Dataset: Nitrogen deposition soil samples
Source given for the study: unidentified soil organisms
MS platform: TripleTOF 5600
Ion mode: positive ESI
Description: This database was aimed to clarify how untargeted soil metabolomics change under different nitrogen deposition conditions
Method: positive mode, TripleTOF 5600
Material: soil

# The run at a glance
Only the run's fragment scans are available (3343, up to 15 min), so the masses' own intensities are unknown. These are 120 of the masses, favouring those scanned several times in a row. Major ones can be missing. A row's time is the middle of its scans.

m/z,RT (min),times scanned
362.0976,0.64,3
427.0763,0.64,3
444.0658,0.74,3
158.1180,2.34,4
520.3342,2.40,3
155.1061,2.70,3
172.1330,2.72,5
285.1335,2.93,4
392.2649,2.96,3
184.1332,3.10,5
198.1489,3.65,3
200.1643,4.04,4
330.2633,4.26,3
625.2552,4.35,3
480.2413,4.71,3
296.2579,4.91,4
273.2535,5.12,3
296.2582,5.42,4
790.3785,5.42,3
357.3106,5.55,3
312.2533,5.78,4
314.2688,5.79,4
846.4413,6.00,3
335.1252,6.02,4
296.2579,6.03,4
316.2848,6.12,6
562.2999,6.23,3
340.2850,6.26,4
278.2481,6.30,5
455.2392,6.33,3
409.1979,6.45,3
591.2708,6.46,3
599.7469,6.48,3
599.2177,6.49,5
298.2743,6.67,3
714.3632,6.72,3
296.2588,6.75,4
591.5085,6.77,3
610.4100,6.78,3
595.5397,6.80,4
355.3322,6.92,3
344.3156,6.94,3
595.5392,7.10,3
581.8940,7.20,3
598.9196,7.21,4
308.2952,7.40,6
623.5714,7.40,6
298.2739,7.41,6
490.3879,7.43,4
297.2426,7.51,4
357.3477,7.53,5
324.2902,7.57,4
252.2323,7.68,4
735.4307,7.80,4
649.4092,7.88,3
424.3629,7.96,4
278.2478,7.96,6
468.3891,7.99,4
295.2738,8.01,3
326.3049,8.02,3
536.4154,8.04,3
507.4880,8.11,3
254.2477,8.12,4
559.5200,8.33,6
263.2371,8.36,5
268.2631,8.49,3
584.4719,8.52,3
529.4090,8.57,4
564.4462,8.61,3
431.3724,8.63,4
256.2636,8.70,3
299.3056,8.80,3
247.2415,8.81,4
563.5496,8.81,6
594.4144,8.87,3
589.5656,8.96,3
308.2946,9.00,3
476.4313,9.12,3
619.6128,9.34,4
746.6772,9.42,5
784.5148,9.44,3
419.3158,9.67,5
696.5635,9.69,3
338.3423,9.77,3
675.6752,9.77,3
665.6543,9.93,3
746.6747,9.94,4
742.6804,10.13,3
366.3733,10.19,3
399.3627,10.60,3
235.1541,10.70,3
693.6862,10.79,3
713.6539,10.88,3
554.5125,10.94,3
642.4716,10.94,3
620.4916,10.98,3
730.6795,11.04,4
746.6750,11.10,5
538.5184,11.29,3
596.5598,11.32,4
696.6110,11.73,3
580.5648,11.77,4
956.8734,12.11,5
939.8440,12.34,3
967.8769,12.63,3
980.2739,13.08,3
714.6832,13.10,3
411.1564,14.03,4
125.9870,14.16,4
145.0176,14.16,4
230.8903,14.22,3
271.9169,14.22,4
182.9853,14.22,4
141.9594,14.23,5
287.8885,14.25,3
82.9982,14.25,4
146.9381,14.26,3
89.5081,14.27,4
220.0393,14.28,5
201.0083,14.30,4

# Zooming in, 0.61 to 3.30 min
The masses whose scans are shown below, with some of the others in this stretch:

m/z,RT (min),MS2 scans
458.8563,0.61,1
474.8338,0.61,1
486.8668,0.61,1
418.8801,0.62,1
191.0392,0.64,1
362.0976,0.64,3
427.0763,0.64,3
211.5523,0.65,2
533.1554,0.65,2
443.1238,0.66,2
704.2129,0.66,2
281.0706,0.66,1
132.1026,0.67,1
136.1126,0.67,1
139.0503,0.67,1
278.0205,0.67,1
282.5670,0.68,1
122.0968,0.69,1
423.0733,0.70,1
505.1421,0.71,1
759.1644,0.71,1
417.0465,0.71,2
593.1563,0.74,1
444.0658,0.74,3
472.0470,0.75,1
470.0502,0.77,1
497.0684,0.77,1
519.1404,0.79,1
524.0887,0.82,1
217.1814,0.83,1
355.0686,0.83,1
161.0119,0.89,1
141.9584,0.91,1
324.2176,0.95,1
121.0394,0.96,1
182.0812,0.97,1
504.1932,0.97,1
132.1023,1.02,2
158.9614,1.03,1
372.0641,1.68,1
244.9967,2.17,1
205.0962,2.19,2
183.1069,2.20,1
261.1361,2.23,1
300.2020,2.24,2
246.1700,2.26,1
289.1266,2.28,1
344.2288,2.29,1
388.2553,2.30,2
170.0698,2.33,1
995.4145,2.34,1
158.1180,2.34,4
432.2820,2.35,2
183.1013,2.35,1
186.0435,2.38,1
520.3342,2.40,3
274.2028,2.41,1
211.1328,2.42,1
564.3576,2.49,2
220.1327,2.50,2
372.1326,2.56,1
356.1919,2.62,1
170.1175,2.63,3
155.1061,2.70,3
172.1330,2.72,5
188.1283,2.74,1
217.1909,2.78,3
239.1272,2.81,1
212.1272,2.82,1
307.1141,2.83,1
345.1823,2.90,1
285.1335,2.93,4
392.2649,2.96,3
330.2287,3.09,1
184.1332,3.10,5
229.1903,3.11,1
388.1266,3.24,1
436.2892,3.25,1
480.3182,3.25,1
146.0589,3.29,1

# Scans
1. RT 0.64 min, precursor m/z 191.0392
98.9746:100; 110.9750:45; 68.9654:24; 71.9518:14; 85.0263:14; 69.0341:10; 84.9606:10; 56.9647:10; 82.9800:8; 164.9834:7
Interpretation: Probably not a sample metabolite as such: calcium adduct ion, CaC6H14NOCl+.

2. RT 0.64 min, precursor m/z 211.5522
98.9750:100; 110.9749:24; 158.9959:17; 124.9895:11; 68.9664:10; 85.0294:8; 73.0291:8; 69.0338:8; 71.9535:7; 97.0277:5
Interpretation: Not annotated.

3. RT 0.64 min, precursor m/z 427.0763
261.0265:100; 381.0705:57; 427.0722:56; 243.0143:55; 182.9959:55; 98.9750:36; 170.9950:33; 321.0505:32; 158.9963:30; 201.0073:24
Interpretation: Precursor loses CH2O2 to 381.0705.

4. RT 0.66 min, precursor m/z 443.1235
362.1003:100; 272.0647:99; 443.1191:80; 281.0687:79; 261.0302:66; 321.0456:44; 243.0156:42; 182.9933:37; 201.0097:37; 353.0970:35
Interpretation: Tentative formulas, best first: C17H23N4O8S+, score 0.11. Precursor loses C6H10O5 to 281.0687.

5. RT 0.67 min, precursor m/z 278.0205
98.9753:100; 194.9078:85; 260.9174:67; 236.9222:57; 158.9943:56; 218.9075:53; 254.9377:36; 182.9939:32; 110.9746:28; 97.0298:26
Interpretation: No confident match or formula.

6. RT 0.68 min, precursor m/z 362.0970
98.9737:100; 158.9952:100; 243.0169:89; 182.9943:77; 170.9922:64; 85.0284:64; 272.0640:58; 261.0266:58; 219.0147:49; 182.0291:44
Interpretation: By mass alone: 85.0284 C4H5O2+.

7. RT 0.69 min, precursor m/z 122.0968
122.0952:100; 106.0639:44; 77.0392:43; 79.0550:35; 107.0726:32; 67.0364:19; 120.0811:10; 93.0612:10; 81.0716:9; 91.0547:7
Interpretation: Best ion formula, uncertain: C8H12N+. The call may need more than this one scan.

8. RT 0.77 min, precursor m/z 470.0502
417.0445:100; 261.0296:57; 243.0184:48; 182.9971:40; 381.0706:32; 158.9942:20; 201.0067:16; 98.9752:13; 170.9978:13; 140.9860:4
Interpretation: Unassigned.

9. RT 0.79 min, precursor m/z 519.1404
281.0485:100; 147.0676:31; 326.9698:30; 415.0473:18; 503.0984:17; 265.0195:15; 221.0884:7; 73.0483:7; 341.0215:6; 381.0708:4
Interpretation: Reads as siloxane background ion.

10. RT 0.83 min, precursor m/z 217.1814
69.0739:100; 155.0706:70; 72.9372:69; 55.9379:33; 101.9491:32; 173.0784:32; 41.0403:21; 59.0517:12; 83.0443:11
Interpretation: Best ion formula, uncertain: C12H25O3+. Another ion of the same compound would help confirm this. Some main peaks are unassigned, so the spectrum may be mixed.

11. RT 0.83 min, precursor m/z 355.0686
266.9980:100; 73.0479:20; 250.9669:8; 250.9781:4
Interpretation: Reads as siloxane background ion.

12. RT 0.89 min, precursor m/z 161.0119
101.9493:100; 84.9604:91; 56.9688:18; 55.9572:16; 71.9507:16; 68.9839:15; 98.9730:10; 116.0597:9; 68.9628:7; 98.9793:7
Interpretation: Reads as inorganic or metal-containing ion.

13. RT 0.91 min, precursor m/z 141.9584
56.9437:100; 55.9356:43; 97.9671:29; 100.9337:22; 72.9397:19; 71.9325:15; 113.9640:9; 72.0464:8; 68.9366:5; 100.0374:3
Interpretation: Reads as inorganic or metal-containing ion.

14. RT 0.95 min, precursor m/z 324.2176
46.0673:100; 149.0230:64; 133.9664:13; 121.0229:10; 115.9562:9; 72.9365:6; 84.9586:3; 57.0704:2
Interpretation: Ion C18H30NO4+, likely [M+NH4]+ of C18H26O4; structure open. Some main peaks are unassigned, so the spectrum may be mixed.

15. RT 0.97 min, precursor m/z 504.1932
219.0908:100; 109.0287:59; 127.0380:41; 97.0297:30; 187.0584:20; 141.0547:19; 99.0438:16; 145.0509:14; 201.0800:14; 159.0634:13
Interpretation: Best ion formula, uncertain: C18H34NO15+. Another ion of the same compound would help confirm this.

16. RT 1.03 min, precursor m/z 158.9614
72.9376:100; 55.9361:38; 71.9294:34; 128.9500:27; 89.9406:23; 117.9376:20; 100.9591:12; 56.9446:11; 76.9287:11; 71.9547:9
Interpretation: Reads as salt cluster ion.

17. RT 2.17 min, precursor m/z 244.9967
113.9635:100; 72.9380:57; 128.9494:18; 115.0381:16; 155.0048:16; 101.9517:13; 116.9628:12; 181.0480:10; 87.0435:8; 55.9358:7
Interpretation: Reads as metal adduct ion.

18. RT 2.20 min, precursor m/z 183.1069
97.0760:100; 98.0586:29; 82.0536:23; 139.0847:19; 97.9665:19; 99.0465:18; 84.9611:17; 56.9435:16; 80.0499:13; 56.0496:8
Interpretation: No confident match or formula.

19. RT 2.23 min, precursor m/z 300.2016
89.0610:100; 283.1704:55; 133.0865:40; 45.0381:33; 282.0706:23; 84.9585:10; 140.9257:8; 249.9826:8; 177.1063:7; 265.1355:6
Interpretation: Best ion formula, uncertain: C12H30NO7+. The call may need more than this one scan.

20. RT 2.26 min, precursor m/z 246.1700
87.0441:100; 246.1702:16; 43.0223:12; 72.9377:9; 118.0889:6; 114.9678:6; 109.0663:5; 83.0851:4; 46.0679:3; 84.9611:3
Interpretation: Tentative formulas, best first: C12H24NO4+, score 0.47. By mass alone: 87.0441 C4H7O2+.

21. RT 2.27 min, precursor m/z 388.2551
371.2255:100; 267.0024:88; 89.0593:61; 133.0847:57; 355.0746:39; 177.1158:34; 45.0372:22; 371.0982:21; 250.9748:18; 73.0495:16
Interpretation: Ion formula C16H38NO9+; adduct and structure open.

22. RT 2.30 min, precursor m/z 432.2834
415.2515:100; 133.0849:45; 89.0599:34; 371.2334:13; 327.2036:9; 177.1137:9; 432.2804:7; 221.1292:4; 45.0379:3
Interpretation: [M+NH4]+ of C18H38O10, probably Nonaethylene glycol, OCCOCCOCCOCCOCCOCCOCCOCCOCCO.
Candidates for C18H38O10 [M+NH4]+, with the chance of each: Nonaethylene glycol, OCCOCCOCCOCCOCCOCCOCCOCCOCCO, p=85% | other, p=15%
Peaks: m/z 432.2804 C18H42NO10+ precursor | m/z 415.2515 C18H39O10+ (NH3 lost) | m/z 89.0599 C4H9O2+ (*CCOCCO)

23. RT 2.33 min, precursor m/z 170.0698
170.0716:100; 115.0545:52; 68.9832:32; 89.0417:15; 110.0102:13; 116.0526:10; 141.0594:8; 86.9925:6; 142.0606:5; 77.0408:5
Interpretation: By mass alone: 115.0545 C9H7+.

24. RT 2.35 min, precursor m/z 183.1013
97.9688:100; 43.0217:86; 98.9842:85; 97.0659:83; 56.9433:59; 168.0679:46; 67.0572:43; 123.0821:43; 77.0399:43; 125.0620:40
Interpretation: By mass alone: 97.0659 C6H9O+.

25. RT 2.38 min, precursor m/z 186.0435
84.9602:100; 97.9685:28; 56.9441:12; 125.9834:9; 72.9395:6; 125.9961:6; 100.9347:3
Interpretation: Reads as inorganic or metal-containing ion.

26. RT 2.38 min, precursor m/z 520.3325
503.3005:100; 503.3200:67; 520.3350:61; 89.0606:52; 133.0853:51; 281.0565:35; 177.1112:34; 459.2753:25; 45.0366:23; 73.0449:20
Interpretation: Best ion formula, uncertain: C22H50NO12+.

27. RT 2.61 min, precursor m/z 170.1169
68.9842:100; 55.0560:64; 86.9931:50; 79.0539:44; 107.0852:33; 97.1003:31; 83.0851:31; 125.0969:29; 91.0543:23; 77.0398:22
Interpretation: Ion C9H16NO2+, likely [M+H]+ of C9H15NO2; structure open.

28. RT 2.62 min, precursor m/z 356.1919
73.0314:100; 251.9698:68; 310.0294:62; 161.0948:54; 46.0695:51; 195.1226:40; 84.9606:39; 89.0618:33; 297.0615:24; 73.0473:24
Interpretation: Best ion formula, uncertain: C14H30NO9+. The call may need more than this one scan. Some main peaks are unassigned, so the spectrum may be mixed.

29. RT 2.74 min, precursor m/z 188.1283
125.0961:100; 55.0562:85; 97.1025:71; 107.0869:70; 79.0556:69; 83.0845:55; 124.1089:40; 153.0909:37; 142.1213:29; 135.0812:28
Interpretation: Ion formula C9H18NO3+; adduct and structure open. A better scan would help confirm this.

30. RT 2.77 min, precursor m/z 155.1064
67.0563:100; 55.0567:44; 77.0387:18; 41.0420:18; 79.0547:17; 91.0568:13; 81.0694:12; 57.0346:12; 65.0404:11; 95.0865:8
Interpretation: Ion formula C9H15O2+; adduct and structure open. A better scan would help confirm this. Some main peaks are unassigned, so the spectrum may be mixed.

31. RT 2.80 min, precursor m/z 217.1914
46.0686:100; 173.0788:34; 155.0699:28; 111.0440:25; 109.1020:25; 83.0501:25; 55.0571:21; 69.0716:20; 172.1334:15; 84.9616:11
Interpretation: Precursor loses C2H7N to 172.1334.

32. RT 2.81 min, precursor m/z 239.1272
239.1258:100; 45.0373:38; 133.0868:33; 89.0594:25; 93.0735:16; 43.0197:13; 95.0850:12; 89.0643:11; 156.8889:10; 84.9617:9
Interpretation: Best ion formula, uncertain: C11H20NaO4+. The call may need more than this one scan.

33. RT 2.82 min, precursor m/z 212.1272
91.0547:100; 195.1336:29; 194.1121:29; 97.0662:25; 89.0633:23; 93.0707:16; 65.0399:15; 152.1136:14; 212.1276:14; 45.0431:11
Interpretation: Best ion formula, uncertain: C11H18NO3+.

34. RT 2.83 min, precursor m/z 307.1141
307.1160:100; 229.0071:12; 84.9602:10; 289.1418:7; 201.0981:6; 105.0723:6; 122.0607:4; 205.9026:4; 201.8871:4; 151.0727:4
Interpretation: Best ion formula, uncertain: C14H20NaO6+. Another ion of the same compound would help confirm this.

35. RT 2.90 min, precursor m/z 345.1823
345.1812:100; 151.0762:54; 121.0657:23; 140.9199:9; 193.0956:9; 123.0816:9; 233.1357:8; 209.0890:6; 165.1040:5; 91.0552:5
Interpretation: Ion C19H25N2O4+, likely [M+H]+ of C19H24N2O4; structure open. A better scan would help confirm this.
Peaks: m/z 345.1812 C19H25N2O4+ precursor | m/z 151.0762 C9H11O2+ (C10H14N2O2 lost) | m/z 123.0816 C8H11O+ | m/z 121.0657 C8H9O+ | m/z 91.0552 C7H7+

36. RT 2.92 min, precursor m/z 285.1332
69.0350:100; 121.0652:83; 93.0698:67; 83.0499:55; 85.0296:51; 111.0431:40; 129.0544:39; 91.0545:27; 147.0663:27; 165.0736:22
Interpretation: Ion C14H21O6+, likely [M+H]+ of C14H20O6; structure open.
Candidates for C14H20O6 [M+H]+, with the chance of each: Cc1ccc(C2OCC(O)C(C(O)C(O)CO)O2)cc1, p=11% | Cc1ccc(C2OC(CO)C(O)C(C(O)CO)O2)cc1, p=9% | OCC(O)C1OCc2ccccc2COC1C(O)CO, p=6% | other, p=74%
Peaks: m/z 147.0663 C6H11O4+ (C8H10O2 lost) | m/z 129.0544 C6H9O3+ (C8H12O3 lost) | m/z 121.0652 C8H9O+ (C6H12O5 lost) | m/z 111.0431 C6H7O2+ (C8H14O4 lost) | m/z 93.0698 C7H9+ (C7H12O6 lost) | m/z 91.0545 C7H7+ (C7H14O6 lost) | m/z 83.0499 C5H7O+

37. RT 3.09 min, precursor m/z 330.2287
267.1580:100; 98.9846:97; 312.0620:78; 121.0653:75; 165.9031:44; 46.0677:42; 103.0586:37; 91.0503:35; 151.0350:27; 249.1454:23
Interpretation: By mass alone: 121.0653 C8H9O+.

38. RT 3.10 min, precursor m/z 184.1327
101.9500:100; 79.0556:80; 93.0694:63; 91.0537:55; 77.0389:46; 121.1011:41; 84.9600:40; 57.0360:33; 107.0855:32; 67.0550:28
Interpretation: Ion formula C10H18NO2+; adduct and structure open. A better scan would help confirm this.

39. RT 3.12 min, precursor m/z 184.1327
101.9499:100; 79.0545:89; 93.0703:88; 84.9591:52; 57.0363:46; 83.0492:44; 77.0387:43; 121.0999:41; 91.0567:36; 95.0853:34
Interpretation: Ion formula C10H18NO2+; adduct and structure open.

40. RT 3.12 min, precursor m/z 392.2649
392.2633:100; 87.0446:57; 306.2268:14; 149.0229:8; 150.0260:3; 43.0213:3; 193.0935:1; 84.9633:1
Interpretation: Tentative formulas, best first: C19H38NO7+, score 0.65. Assuming C19H38NO7+: assigned ions: 306.2268 C15H32NO5+, 149.0229 C8H5O3+, 87.0446 C4H7O2+.

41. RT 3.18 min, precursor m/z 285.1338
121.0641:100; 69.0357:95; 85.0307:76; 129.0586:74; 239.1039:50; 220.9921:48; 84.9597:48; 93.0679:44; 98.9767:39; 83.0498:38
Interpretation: By mass alone: 83.0498 C5H7O+.

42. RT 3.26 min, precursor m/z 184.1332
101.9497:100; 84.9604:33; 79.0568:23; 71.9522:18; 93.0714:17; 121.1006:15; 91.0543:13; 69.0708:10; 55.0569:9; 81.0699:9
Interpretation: Ion formula C10H18NO2+; adduct and structure open. A better scan would help confirm this. Some main peaks are unassigned, so the spectrum may be mixed.

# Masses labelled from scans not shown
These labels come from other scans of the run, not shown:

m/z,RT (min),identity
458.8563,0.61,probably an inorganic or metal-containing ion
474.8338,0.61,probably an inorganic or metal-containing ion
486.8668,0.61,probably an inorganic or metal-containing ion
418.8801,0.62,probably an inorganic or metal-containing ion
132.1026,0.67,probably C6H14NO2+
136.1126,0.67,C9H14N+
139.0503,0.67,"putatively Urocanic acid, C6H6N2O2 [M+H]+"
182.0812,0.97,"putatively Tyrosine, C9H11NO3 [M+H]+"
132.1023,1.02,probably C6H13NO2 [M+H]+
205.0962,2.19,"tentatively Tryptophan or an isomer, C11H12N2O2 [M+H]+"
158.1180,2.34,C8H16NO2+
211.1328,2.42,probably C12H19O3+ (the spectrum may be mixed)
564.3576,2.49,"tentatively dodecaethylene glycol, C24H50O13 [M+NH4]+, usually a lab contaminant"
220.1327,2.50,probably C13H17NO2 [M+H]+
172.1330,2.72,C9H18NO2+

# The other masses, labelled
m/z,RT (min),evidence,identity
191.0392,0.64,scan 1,probably a calcium adduct ion
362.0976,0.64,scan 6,unassigned
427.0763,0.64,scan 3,unassigned
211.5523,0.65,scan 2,unassigned
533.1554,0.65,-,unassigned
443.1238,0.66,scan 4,unassigned
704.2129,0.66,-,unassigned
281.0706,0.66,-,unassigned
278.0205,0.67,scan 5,unassigned
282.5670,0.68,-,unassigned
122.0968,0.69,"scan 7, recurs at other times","tentatively C8H12N+ (perhaps background, or a peak's tail)"
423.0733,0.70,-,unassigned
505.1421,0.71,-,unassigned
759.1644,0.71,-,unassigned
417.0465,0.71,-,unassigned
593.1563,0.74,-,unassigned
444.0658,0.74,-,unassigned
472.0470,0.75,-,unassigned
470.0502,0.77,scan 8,unassigned
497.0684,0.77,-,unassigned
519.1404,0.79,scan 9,probably a siloxane background ion
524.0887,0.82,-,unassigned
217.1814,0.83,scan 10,tentatively C12H25O3+ (the spectrum may be mixed)
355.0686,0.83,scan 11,probably a siloxane background ion
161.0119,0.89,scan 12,probably an inorganic or metal-containing ion
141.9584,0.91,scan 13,probably an inorganic or metal-containing ion
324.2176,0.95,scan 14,probably C18H26O4 [M+NH4]+ (the spectrum may be mixed)
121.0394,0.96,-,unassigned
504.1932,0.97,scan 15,tentatively C18H34NO15+
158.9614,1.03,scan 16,probably a salt cluster ion
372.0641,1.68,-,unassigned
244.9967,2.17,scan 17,probably a metal adduct ion
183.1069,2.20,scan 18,unassigned
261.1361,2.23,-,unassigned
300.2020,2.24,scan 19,tentatively C12H30NO7+
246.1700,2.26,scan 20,unassigned
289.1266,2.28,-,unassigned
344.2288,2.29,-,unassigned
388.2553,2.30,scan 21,probably C16H38NO9+
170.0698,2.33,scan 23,unassigned
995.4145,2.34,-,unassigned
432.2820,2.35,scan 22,"likely Nonaethylene glycol, C18H38O10 [M+NH4]+, usually a lab contaminant"
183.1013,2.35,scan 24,unassigned
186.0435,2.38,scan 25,probably an inorganic or metal-containing ion
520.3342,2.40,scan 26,tentatively C22H50NO12+
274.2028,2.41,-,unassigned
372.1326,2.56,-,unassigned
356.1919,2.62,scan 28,tentatively C14H30NO9+ (the spectrum may be mixed)
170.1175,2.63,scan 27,probably C9H15NO2 [M+H]+
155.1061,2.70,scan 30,probably C9H15O2+ (the spectrum may be mixed)
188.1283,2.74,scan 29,probably C9H18NO3+
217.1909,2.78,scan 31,unassigned
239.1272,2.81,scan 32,tentatively C11H20NaO4+
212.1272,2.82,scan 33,tentatively C11H18NO3+
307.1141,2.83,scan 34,tentatively C14H20NaO6+
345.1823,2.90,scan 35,probably C19H24N2O4 [M+H]+
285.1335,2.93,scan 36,probably C14H20O6 [M+H]+
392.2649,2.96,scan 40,unassigned
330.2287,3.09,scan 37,unassigned
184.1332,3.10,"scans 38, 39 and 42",probably C10H18NO2+
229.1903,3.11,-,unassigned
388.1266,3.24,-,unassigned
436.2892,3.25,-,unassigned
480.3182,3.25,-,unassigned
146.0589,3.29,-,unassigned